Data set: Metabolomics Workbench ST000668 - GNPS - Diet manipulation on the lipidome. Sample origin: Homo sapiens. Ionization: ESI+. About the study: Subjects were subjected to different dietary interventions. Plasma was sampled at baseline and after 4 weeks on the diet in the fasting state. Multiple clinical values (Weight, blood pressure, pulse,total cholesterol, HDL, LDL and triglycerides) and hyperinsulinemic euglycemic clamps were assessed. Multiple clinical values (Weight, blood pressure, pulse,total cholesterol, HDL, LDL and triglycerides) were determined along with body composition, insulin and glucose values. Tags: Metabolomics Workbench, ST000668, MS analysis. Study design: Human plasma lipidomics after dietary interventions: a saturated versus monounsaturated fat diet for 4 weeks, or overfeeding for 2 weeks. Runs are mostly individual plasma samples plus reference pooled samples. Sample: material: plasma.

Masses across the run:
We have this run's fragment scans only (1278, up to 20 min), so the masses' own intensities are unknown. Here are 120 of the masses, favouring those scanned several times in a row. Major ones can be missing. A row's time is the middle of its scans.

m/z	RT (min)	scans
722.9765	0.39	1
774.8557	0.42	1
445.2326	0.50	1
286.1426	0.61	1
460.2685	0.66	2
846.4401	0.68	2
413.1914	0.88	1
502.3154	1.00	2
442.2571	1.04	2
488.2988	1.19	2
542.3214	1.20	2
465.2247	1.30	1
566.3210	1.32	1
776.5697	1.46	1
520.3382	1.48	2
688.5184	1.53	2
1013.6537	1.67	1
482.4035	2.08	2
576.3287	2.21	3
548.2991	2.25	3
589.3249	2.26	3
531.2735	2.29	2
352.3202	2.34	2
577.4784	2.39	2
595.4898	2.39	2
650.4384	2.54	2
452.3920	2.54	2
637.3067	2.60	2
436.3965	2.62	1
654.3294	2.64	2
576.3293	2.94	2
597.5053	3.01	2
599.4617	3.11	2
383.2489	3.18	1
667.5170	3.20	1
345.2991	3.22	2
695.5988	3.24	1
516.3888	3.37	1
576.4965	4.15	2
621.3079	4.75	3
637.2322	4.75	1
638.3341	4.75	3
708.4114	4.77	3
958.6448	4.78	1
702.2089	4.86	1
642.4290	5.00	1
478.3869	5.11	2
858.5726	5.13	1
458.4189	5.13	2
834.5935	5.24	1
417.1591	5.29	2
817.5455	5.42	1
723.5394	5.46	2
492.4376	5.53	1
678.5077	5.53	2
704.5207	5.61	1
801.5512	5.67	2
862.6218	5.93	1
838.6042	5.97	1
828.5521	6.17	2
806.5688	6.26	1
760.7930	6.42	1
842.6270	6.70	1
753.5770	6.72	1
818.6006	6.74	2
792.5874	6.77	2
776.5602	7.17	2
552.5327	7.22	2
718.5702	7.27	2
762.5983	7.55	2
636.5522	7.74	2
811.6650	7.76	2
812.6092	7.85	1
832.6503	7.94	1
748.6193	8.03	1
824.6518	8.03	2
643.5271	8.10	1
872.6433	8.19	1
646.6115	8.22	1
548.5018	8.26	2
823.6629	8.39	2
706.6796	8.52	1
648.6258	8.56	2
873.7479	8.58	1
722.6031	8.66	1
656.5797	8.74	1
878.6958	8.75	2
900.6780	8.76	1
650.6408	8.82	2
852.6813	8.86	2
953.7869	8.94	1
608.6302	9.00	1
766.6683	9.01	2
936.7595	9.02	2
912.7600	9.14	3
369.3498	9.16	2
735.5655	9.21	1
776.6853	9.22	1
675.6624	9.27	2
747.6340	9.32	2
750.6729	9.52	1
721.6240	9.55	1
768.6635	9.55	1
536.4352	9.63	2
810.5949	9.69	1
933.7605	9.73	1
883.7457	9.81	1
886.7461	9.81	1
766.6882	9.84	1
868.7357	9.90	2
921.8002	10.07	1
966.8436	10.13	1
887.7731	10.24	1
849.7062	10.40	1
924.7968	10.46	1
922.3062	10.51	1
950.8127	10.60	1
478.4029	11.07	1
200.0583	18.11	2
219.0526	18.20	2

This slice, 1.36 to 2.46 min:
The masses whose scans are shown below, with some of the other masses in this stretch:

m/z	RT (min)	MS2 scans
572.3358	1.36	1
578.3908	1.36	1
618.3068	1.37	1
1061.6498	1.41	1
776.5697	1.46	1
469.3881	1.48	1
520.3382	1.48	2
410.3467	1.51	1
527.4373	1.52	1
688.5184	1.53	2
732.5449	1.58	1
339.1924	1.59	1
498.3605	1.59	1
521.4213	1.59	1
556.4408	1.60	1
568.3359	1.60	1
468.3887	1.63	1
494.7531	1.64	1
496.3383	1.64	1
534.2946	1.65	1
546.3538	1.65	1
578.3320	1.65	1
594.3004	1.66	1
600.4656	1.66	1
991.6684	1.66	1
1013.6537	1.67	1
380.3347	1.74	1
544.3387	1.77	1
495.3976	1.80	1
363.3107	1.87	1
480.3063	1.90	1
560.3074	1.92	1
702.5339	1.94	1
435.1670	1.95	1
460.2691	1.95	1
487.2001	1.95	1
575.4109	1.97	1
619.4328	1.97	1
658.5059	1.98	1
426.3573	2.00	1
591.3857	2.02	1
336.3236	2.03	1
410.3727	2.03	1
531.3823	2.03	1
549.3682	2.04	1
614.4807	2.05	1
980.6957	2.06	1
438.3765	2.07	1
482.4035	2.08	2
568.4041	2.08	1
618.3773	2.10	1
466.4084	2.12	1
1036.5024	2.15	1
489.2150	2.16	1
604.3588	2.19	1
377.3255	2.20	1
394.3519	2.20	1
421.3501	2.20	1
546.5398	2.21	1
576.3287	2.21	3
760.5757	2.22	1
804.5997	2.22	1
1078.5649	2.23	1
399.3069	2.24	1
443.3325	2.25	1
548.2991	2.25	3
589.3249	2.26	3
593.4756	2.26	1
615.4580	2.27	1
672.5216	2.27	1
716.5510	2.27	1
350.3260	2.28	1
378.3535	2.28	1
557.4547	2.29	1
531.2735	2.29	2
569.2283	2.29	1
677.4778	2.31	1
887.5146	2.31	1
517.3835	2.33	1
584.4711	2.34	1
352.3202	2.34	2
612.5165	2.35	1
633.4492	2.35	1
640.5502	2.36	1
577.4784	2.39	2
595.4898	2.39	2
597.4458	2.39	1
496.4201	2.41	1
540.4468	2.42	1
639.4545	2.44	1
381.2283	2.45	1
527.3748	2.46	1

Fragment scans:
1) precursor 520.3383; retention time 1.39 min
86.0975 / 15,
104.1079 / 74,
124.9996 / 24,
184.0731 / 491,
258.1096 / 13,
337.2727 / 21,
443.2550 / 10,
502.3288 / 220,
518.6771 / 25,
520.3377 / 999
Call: Lipid: LPC 18:2 (C26H50NO7P, [M+H]+).
Fragment ions:
- 520.3377 precursor
- 502.3288 C26H49NO6P+ loss of H2O
- 337.2727 C21H37O3+ loss of C5H14NO4P
- 184.0731 C5H15NO4P+
- 124.9996 C2H6O4P+

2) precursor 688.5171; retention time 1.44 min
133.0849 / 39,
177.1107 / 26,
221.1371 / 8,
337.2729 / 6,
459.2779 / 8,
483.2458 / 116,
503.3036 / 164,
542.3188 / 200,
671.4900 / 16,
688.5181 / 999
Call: Ion C34H74NO12+, likely [M+NH4]+ of C34H70O12; structure open.

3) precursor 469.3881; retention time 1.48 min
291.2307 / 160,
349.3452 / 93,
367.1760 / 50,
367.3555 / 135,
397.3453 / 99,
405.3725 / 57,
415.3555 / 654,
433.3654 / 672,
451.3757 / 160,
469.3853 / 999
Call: Ion C28H53O5+, likely [M+H]+ of C28H52O5; structure open. (p = 0.87).
Fragment ions:
- 469.3853 precursor
- 451.3757 C28H51O4+ loss of H2O
- 433.3654 C28H49O3+ loss of 2 H2O
- 415.3555 C28H47O2+ loss of 3 H2O
- 405.3725 C27H49O2+ loss of CH2O2 + H2O
- 397.3453 C28H45O+
- 367.3555 C24H47O2+ loss of C4H6O3
- 349.3452 C24H45O+ loss of C4H8O4

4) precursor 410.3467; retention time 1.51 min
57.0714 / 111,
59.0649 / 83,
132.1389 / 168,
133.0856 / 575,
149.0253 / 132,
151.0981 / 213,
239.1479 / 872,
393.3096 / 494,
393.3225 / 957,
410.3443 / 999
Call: Composition C21H48NO6+; not identified further. (p = 0.99).
Fragment ions:
- 410.3443 precursor
- 393.3225 C21H45O6+ loss of NH3
- 239.1479 C10H23O6+ loss of C11H25N
- 151.0981 C9H13NO+•

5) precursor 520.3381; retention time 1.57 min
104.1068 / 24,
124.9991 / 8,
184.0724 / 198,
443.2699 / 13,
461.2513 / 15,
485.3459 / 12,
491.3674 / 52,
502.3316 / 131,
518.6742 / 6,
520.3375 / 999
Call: [M+H]+ of LPC 18:2, C26H50NO7P (rule-based lipid annotation).
Fragment ions:
- 520.3375 precursor
- 184.0724 C5H15NO4P+
- 104.1068 C5H14NO+

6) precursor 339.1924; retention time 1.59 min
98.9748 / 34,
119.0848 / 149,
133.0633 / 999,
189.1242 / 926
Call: Composition C22H27O3+; not identified further. (p = 0.99).
Fragment ions:
- 133.0633 C9H9O+
- 119.0848 C9H11+

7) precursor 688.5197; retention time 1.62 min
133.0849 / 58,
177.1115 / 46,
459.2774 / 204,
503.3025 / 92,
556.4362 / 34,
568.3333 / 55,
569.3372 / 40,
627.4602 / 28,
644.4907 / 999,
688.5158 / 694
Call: Ion formula probably C34H74NO12+. This scan alone may not settle the call.

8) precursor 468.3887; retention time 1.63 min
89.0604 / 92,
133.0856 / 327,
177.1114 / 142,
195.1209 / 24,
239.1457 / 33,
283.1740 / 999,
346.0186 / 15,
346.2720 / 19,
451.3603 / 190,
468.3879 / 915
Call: Ion C24H54NO7+, likely [M+NH4]+ of C24H50O7; structure open. (p = 0.98). Likely class: Organooxygen compounds.
Fragment ions:
- 468.3879 precursor
- 451.3603 C24H51O7+ loss of NH3
- 283.1740 C12H27O7+ loss of C12H27N
Structure candidates for C24H50O7 [M+NH4]+, most likely first:
- Hexaethylene glycol monododecyl ether, CCCCCCCCCCCCOCCOCCOCCOCCOCCOCCO, p=0.45
- CCCCCCCCCCC(C)OCCOCCOCCOCCOCCOCCO (in silico), p=0.04
- CCCCCCCC(CCCC)OCCOCCOCCOCCOCCOCCO, p=0.03
- none of these, p=0.48

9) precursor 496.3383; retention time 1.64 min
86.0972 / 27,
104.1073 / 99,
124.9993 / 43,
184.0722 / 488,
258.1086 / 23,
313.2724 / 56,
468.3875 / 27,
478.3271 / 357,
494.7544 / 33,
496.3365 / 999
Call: Level 3: LPC 16:0 | C24H50NO7P | [M+H]+.
Fragment ions:
- 496.3365 precursor
- 478.3271 C24H49NO6P+ loss of H2O
- 313.2724 C19H37O3+ loss of C5H14NO4P
- 258.1086 C8H21NO6P+
- 184.0722 C5H15NO4P+
- 124.9993 C2H6O4P+
- 104.1073 C5H14NO+
- 86.0972 C5H12N+

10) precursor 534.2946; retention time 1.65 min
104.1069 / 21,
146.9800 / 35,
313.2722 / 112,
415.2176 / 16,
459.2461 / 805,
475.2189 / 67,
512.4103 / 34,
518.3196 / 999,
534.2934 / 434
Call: Comes out with scan 9, and the two masses fit one molecule, C24H50NO7P, as [M+H]+ there and [M+K]+ here. So this ion is probably C24H50KNO7P+.

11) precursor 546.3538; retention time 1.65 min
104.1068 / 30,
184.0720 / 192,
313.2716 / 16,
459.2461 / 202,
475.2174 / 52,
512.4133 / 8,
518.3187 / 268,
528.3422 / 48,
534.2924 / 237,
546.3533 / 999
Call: [M+H]+ of LPC 20:3, C28H52NO7P (rule-based lipid annotation).
Fragment ions:
- 546.3533 precursor
- 528.3422 C28H51NO6P+ loss of H2O
- 459.2461 C23H40O7P+ loss of C5H13N
- 313.2716 C19H37O3+
- 184.0720 C5H15NO4P+
- 104.1068 C5H14NO+

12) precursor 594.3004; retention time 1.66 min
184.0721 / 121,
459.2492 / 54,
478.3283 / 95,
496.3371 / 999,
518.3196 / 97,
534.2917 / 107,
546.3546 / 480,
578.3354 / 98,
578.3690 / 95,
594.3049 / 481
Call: Ion formula probably C29H49NNaO8S+. (p = 0.50).
Fragment ions:
- 594.3049 precursor
- 496.3371 C29H47NNaO4+ loss of H2O4S

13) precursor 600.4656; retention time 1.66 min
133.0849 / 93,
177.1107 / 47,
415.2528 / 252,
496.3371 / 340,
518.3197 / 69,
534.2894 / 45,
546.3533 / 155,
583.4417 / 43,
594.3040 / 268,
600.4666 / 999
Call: Composition C30H66NO10+; not identified further.

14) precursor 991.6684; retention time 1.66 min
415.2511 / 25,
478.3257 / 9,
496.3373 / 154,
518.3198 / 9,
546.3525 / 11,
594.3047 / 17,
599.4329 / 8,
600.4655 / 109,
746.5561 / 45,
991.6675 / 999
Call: Appears at about the same time as scan 9, and together they fit one molecule, C24H50NO7P, as [M+H]+ there and [2M+H]+ here. A weak lead: LPC 16:0, C24H50NO7P, [2M+H]+. Another ion of the same compound would help confirm this. (p = 0.69).
Fragment ions:
- 991.6675 precursor
- 478.3257 C24H49NO6P+

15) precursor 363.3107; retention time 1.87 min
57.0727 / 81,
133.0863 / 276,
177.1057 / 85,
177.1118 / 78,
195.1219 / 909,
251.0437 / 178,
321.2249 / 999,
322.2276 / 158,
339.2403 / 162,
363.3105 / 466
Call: Composition C20H43O5+; not identified further. This scan alone may not settle the call.

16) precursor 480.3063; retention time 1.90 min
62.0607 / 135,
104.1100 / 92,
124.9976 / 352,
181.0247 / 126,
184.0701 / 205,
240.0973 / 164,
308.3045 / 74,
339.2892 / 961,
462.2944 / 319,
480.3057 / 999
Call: Composition C23H47NO7P+; not identified further. (p = 1.00). Likely class: Glycerophospholipids.
Fragment ions:
- 480.3057 precursor
- 462.2944 C23H45NO6P+ loss of H2O
- 339.2892 C21H39O3+ loss of C2H8NO4P
- 240.0973 C8H19NO5P+
- 181.0247 C5H10O5P+
- 62.0607 C2H8NO+

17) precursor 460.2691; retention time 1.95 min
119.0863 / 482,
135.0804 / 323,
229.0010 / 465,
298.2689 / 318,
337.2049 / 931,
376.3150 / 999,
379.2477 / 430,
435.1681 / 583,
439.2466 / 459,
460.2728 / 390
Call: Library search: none. No formula scored well. Low-mass fragments fit 135.0804 C9H11O+.

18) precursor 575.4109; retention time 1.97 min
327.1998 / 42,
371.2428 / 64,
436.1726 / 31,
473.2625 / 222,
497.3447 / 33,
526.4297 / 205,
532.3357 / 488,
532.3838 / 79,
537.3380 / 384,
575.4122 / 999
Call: Composition C29H60NaO9+; not identified further. Another ion of the same compound would help confirm this. Some main peaks are unassigned, so the spectrum may be mixed.

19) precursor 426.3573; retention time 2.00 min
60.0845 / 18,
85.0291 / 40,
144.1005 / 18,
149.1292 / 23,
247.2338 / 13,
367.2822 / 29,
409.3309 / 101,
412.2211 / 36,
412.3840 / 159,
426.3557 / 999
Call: Ion formula probably C25H48NO4+.

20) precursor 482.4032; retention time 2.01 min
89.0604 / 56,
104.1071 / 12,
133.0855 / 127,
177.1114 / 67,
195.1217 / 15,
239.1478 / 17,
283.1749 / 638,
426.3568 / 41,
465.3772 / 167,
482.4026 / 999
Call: Ion C25H56NO7+, likely [M+NH4]+ of C25H52O7; structure open. (p = 0.94). Likely class: Organooxygen compounds.
Fragment ions:
- 482.4026 precursor
- 465.3772 C25H53O7+ loss of NH3
- 283.1749 C12H27O7+ loss of C13H29N
Structure candidates for C25H52O7 [M+NH4]+, most likely first:
- CCCCCCCCCCCCCOCCOCCOCCOCCOCCOCCO, p=0.22
- CCCCCCCCCCCC(C)OCCOCCOCCOCCOCCOCCO (in silico), p=0.10
- none of these, p=0.68

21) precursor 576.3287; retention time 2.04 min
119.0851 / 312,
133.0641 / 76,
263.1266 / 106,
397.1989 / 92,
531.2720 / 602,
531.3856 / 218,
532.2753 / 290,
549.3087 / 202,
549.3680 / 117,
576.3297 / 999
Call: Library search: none. No formula scored well. Precursor loses C2H7N to 531.2720. Low-mass fragments fit 119.0851 C9H11+.

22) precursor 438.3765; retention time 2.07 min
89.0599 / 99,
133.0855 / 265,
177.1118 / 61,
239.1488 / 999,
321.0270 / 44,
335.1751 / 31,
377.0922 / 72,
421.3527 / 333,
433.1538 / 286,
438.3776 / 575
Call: Ion C23H52NO6+, likely [M+NH4]+ of C23H48O6; structure open. (p = 0.98). Likely class: Organooxygen compounds.
Fragment ions:
- 438.3776 precursor
- 421.3527 C23H49O6+ loss of NH3
- 239.1488 C10H23O6+ loss of C13H29N
Structure candidates for C23H48O6 [M+NH4]+, most likely first:
- 2-[2-[2-[2-(2-tridecoxyethoxy)ethoxy]ethoxy]ethoxy]ethanol, CCCCCCCCCCCCCOCCOCCOCCOCCOCCO, p=0.16
- CCCCCCCCCCCC(C)OCCOCCOCCOCCOCCO (in silico), p=0.06
- none of these, p=0.78

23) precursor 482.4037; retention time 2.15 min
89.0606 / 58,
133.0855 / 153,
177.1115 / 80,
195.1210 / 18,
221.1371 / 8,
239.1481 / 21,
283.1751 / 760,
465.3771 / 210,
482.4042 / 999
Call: Ion C25H56NO7+, likely [M+NH4]+ of C25H52O7; structure open. (p = 0.94). Likely class: Organooxygen compounds.
Fragment ions:
- 482.4042 precursor
- 465.3771 C25H53O7+ loss of NH3
- 283.1751 C12H27O7+ loss of C13H29N
Structure candidates for C25H52O7 [M+NH4]+, most likely first:
- CCCCCCCCCCCCCOCCOCCOCCOCCOCCOCCO, p=0.22
- CCCCCCCCCCCC(C)OCCOCCOCCOCCOCCOCCO (in silico), p=0.10
- none of these, p=0.68

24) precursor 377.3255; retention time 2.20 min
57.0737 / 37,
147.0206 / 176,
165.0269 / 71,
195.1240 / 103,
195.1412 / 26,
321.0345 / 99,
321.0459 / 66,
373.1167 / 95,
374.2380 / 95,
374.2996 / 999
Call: Composition C21H45O5+; not identified further. This scan alone may not settle the call.

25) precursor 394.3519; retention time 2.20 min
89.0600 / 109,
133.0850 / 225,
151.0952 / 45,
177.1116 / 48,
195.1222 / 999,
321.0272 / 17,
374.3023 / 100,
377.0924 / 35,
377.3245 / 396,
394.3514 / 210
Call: Ion C21H48NO5+, likely [M+NH4]+ of C21H44O5; structure open. (p = 0.94). Likely class: Organooxygen compounds.
Fragment ions:
- 394.3514 precursor
- 377.3245 C21H45O5+ loss of NH3
- 195.1222 C8H19O5+ loss of C13H29N
- 151.0952 C6H15O4+
Structure candidates for C21H44O5 [M+NH4]+, most likely first:
- 2-[2-[2-(2-tridecoxyethoxy)ethoxy]ethoxy]ethanol, CCCCCCCCCCCCCOCCOCCOCCOCCO, p=0.26
- 2-[2-[2-[2-(11-methyldodecoxy)ethoxy]ethoxy]ethoxy]ethanol, CC(C)CCCCCCCCCCOCCOCCOCCOCCO, p=0.03
- none of these, p=0.71

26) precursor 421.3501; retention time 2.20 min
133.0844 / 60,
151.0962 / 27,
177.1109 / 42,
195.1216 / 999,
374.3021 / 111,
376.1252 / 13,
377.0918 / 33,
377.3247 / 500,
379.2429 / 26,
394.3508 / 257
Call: Ion C23H49O6+, likely [M+H]+ of C23H48O6; structure open. (p = 0.88).
Fragment ions:
- 377.3247 C21H45O5+ loss of C2H4O
- 195.1216 C8H19O5+
Structure candidates for C23H48O6 [M+H]+, most likely first:
- 2-[2-[2-[2-(2-tridecoxyethoxy)ethoxy]ethoxy]ethoxy]ethanol, CCCCCCCCCCCCCOCCOCCOCCOCCOCCO, p=0.50
- CC(C)CCCCCCCCCCOCCOCCOCCOCCOCCO, p=0.06
- none of these, p=0.44

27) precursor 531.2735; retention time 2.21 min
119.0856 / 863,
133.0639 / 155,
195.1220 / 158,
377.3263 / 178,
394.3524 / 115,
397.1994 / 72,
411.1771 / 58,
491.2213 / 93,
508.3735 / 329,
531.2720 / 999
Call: Ion formula probably C33H39O6+. Another ion of the same compound would help confirm this. (p = 0.83).
Fragment ions:
- 531.2720 precursor
- 411.1771 C24H27O6+ loss of C9H12
- 397.1994 C24H29O5+ loss of C9H10O
- 195.1220 C8H19O5+
- 133.0639 C9H9O+
- 119.0856 C9H11+

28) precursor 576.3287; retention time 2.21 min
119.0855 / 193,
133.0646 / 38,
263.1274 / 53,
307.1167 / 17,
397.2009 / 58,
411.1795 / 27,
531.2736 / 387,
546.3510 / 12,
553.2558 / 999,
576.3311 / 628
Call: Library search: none. No formula scored well. Precursor loses C2H7N to 531.2736. Low-mass fragments fit 119.0855 C9H11+.

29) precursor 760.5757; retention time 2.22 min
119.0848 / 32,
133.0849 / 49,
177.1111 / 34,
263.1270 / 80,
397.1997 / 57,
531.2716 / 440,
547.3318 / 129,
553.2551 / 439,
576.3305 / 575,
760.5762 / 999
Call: Ion formula probably C38H82NO13+. This spectrum alone may not be enough to confirm it. Some main peaks are unassigned, so the spectrum may be mixed.

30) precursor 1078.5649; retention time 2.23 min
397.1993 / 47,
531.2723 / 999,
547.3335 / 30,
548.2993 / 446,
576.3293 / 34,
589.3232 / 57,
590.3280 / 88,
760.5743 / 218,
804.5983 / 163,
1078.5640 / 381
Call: Ion formula probably C66H80NO12+. Another ion of the same compound would help confirm this. Some main peaks are unassigned, so the spectrum may be mixed.

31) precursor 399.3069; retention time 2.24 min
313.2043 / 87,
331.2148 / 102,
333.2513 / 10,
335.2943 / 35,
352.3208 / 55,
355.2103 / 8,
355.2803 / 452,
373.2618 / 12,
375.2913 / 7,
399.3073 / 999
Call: Appears at about the same time as scan 25, and together they fit one molecule, C21H44O5, as [M+NH4]+ there and [M+Na]+ here. That would make the ion C21H44NaO5+.
Fragment ions:
- 399.3073 precursor
- 355.2803 C19H40NaO4+ loss of C2H4O

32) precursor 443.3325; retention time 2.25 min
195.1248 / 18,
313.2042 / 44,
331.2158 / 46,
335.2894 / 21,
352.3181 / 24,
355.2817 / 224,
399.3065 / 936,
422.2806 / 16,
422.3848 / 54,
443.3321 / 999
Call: Comes out with scan 26, and together they fit one molecule, C23H48O6, as [M+H]+ there and [M+Na]+ here. That would make the ion C23H48NaO6+.
Fragment ions:
- 443.3321 precursor
- 399.3065 C21H44NaO5+ loss of C2H4O

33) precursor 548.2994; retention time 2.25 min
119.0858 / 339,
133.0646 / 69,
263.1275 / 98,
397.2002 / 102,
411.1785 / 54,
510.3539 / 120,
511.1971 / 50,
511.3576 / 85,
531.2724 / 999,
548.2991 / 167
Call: Ion C33H42NO6+, likely [M+NH4]+ of C33H38O6; structure open. (p = 0.89).
Fragment ions:
- 548.2991 precursor
- 531.2724 C33H39O6+ loss of NH3
- 411.1785 C24H27O6+ loss of C9H15N
- 397.2002 C24H29O5+ loss of C9H13NO
- 263.1275 C15H19O4+
- 133.0646 C9H9O+
- 119.0858 C9H11+

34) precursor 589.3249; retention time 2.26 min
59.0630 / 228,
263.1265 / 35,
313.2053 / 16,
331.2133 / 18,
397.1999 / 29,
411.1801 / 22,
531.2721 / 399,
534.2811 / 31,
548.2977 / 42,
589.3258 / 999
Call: Ion formula probably C35H45N2O6+. Another ion of the same compound would help confirm this. (p = 0.88).
Fragment ions:
- 589.3258 precursor
- 548.2977 C33H42NO6+ loss of C2H3N
- 534.2811 C32H40NO6+ loss of C3H5N
- 531.2721 C33H39O6+ loss of C2H6N2
- 411.1801 C24H27O6+ loss of C11H18N2
- 397.1999 C24H29O5+ loss of C11H16N2O
- 263.1265 C15H19O4+

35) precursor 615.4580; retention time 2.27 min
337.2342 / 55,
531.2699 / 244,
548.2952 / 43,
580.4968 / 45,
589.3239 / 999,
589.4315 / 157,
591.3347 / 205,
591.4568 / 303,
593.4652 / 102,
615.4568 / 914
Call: Ion formula probably C36H64NaO6+. Another ion of the same compound would help confirm this. Some main peaks are unassigned, so the spectrum may be mixed.

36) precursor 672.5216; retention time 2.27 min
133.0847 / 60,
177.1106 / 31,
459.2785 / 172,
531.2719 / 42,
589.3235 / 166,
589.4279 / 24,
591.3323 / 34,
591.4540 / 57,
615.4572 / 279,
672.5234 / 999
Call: Ion C34H74NO11+, likely [M+NH4]+ of C34H70O11; structure open.

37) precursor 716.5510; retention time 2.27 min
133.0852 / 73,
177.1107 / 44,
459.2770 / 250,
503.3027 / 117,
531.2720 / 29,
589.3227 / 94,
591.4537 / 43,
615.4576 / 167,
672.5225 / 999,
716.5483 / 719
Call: Ion formula probably C36H78NO12+.

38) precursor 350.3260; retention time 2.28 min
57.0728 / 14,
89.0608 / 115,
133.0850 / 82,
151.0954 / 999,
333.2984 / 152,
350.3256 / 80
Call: [M+NH4]+ of C19H40O4; a weak lead is 2-[2-(2-tridecoxyethoxy)ethoxy]ethanol, CCCCCCCCCCCCCOCCOCCOCCO or something close to it. (p = 0.51). Likely class: Organooxygen compounds.
Fragment ions:
- 350.3256 precursor
- 333.2984 C19H41O4+ loss of NH3
- 151.0954 C6H15O4+ loss of C13H29N

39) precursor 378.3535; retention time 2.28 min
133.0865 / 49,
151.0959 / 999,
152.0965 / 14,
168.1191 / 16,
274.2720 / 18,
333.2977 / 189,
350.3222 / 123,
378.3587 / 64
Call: Ion C21H48NO4+, likely [M+NH4]+ of C21H44O4; structure open. (p = 0.72).
Fragment ions:
- 378.3587 precursor
- 333.2977 C19H41O4+ loss of C2H7N
- 151.0959 C6H15O4+
Structure candidates for C21H44O4 [M+NH4]+, most likely first:
- 2-[2-(2-pentadecoxyethoxy)ethoxy]ethanol, CCCCCCCCCCCCCCCOCCOCCOCCO, p=0.42
- none of these, p=0.58

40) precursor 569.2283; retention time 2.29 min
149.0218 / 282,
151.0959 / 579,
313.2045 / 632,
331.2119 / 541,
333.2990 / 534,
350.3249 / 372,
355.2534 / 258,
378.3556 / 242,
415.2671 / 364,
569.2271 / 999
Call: Elutes with scan 33, and together they fit one molecule, C33H38O6, as [M+NH4]+ there and [M+K]+ here. So this ion is probably C33H38KO6+.

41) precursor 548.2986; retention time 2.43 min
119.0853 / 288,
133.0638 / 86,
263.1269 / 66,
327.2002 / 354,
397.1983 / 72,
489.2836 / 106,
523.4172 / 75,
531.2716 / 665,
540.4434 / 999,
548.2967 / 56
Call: Ion formula probably C33H42NO6+. This scan alone may not settle the call.

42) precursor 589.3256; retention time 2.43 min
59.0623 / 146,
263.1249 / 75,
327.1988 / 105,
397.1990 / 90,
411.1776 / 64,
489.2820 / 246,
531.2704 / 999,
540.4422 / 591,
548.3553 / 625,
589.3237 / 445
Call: Ion formula probably C35H45N2O6+. Another ion of the same compound would help confirm this.

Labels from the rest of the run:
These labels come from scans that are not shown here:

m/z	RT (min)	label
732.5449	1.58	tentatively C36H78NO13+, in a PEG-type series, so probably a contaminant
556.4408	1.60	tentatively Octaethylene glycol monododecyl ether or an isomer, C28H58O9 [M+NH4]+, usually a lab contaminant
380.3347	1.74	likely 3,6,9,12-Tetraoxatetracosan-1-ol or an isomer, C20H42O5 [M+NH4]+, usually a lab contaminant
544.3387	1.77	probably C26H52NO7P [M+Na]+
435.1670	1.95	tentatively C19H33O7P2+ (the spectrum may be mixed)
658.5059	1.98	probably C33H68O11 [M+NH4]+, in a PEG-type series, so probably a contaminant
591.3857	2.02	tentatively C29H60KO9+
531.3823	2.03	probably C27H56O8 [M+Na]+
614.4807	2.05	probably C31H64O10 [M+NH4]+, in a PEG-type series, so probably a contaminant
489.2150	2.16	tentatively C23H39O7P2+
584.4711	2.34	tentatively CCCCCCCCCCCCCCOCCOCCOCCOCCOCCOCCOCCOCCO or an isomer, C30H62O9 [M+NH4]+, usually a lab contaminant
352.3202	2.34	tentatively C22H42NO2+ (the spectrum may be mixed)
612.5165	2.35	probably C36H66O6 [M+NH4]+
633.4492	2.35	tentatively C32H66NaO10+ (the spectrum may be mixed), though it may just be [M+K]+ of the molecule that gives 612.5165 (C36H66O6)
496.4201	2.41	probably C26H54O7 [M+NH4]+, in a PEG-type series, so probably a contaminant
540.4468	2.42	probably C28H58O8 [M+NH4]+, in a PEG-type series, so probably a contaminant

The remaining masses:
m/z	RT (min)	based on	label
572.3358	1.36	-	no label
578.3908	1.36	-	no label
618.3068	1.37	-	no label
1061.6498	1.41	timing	probably [2M+Na]+ of the molecule that gives 520.3382 (LPC 18:2)
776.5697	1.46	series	probably an ethoxylated polymer, in a series with steps of C2H4O
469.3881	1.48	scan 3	probably C28H52O5 [M+H]+
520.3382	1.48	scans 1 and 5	LPC 18:2, C26H50NO7P [M+H]+
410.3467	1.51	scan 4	C21H48NO6+
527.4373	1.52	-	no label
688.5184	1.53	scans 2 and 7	probably C34H70O12 [M+NH4]+, in a PEG-type series, so probably a contaminant
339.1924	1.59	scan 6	C22H27O3+
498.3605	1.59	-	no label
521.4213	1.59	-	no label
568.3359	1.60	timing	probably [M+Na]+ of the molecule that gives 546.3538 (LPC 20:3)
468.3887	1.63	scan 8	probably C24H50O7 [M+NH4]+, in a PEG-type series, so probably a contaminant
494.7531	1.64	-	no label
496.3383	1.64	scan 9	LPC 16:0, C24H50NO7P [M+H]+
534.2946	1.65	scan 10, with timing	probably [M+K]+ of the molecule that gives 496.3383 (LPC 16:0)
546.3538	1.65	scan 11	LPC 20:3, C28H52NO7P [M+H]+
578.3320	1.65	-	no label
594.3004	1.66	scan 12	tentatively C29H49NNaO8S+
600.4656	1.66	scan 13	probably C30H66NO10+, in a PEG-type series, so probably a contaminant
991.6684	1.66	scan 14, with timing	probably [2M+H]+ of the molecule that gives 496.3383 (LPC 16:0)
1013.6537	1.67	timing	probably [2M+Na]+ of the molecule that gives 496.3383 (LPC 16:0)
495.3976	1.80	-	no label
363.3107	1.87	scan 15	probably C20H43O5+
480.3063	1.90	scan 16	C23H47NO7P+
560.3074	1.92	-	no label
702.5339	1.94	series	probably an ethoxylated polymer, in a series with steps of C2H4O
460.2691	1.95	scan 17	no label
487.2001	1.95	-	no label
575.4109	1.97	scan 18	probably C29H60NaO9+ (the spectrum may be mixed)
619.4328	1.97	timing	probably [M+Na]+ of the molecule that gives 614.4807 (C31H64O10), in a PEG-type series, so probably a contaminant
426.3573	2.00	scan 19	tentatively C25H48NO4+
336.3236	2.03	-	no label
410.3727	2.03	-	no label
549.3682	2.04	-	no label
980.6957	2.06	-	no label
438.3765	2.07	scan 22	probably C23H48O6 [M+NH4]+, in a PEG-type series, so probably a contaminant
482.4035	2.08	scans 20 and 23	probably C25H52O7 [M+NH4]+, in a PEG-type series, so probably a contaminant
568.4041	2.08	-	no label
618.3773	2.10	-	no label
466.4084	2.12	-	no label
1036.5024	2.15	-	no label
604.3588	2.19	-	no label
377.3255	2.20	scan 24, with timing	probably [M+H]+ of the molecule that gives 394.3519 (C21H44O5), in a PEG-type series, so probably a contaminant
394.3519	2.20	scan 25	probably C21H44O5 [M+NH4]+, in a PEG-type series, so probably a contaminant
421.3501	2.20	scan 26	probably C23H48O6 [M+H]+
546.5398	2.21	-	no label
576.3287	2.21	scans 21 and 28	no label
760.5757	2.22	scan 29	tentatively C38H82NO13+ (the spectrum may be mixed), in a PEG-type series, so probably a contaminant
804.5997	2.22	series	probably an ethoxylated polymer, in a series with steps of C2H4O
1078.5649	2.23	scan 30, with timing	probably [2M+NH4]+ of the molecule that gives 548.2991 (C33H38O6)
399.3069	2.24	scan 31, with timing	probably [M+Na]+ of the molecule that gives 394.3519 (C21H44O5), in a PEG-type series, so probably a contaminant
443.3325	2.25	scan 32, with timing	probably [M+Na]+ of the molecule that gives 421.3501 (C23H48O6)
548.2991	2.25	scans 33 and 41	probably C33H38O6 [M+NH4]+
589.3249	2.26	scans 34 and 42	tentatively C35H45N2O6+
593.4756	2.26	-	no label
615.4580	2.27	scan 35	tentatively C36H64NaO6+ (the spectrum may be mixed)
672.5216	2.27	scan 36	probably C34H70O11 [M+NH4]+, in a PEG-type series, so probably a contaminant
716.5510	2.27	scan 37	tentatively C36H78NO12+, in a PEG-type series, so probably a contaminant
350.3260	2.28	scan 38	tentatively 2-[2-(2-tridecoxyethoxy)ethoxy]ethanol or an isomer, C19H40O4 [M+NH4]+, usually a lab contaminant
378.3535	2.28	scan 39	probably C21H44O4 [M+NH4]+
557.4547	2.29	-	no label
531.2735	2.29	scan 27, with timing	probably [M+H]+ of the molecule that gives 548.2991 (C33H38O6)
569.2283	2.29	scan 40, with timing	probably [M+K]+ of the molecule that gives 548.2991 (C33H38O6)
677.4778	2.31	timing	probably [M+Na]+ of the molecule that gives 672.5216 (C34H70O11), in a PEG-type series, so probably a contaminant
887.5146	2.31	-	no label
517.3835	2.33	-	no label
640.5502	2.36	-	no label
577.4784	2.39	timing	probably [M+H-H2O]+ of the molecule that gives 612.5165 (C36H66O6)
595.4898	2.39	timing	probably [M+H]+ of the molecule that gives 612.5165 (C36H66O6)
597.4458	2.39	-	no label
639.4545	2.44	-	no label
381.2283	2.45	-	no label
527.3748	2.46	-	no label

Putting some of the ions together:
- At 1.48 min, 2 masses probably come from one molecule, LPC 18:2 (C26H50NO7P): 520.3382 [M+H]+ and 1061.6498 [2M+Na]+.
- At 1.64 min, 4 masses probably come from one molecule, LPC 16:0 (C24H50NO7P): 496.3383 [M+H]+, 534.2946 [M+K]+, 991.6684 [2M+H]+ and 1013.6537 [2M+Na]+.
- At 1.65 min, 2 masses probably come from one molecule, LPC 20:3 (C28H52NO7P): 546.3538 [M+H]+ and 568.3359 [M+Na]+.
- At 2.05 min, 2 masses probably come from one molecule, C31H64O10, in a PEG-type series, so probably a contaminant: 614.4807 [M+NH4]+ and 619.4328 [M+Na]+.
- At 2.20 min, 3 masses probably come from one molecule, C21H44O5, in a PEG-type series, so probably a contaminant: 394.3519 [M+NH4]+, 377.3255 [M+H]+ and 399.3069 [M+Na]+.
- At 2.20 min, 2 masses probably come from one molecule, C23H48O6: 421.3501 [M+H]+ and 443.3325 [M+Na]+.
- At 2.25 min, 4 masses probably come from one molecule, C33H38O6: 548.2991 [M+NH4]+, 531.2735 [M+H]+, 569.2283 [M+K]+ and 1078.5649 [2M+NH4]+.
- At 2.27 min, 2 masses probably come from one molecule, C34H70O11, in a PEG-type series, so probably a contaminant: 672.5216 [M+NH4]+ and 677.4778 [M+Na]+.
- At 2.35 min, 3 masses probably come from one molecule, C36H66O6: 612.5165 [M+NH4]+, 595.4898 [M+H]+ and 577.4784 [M+H-H2O]+.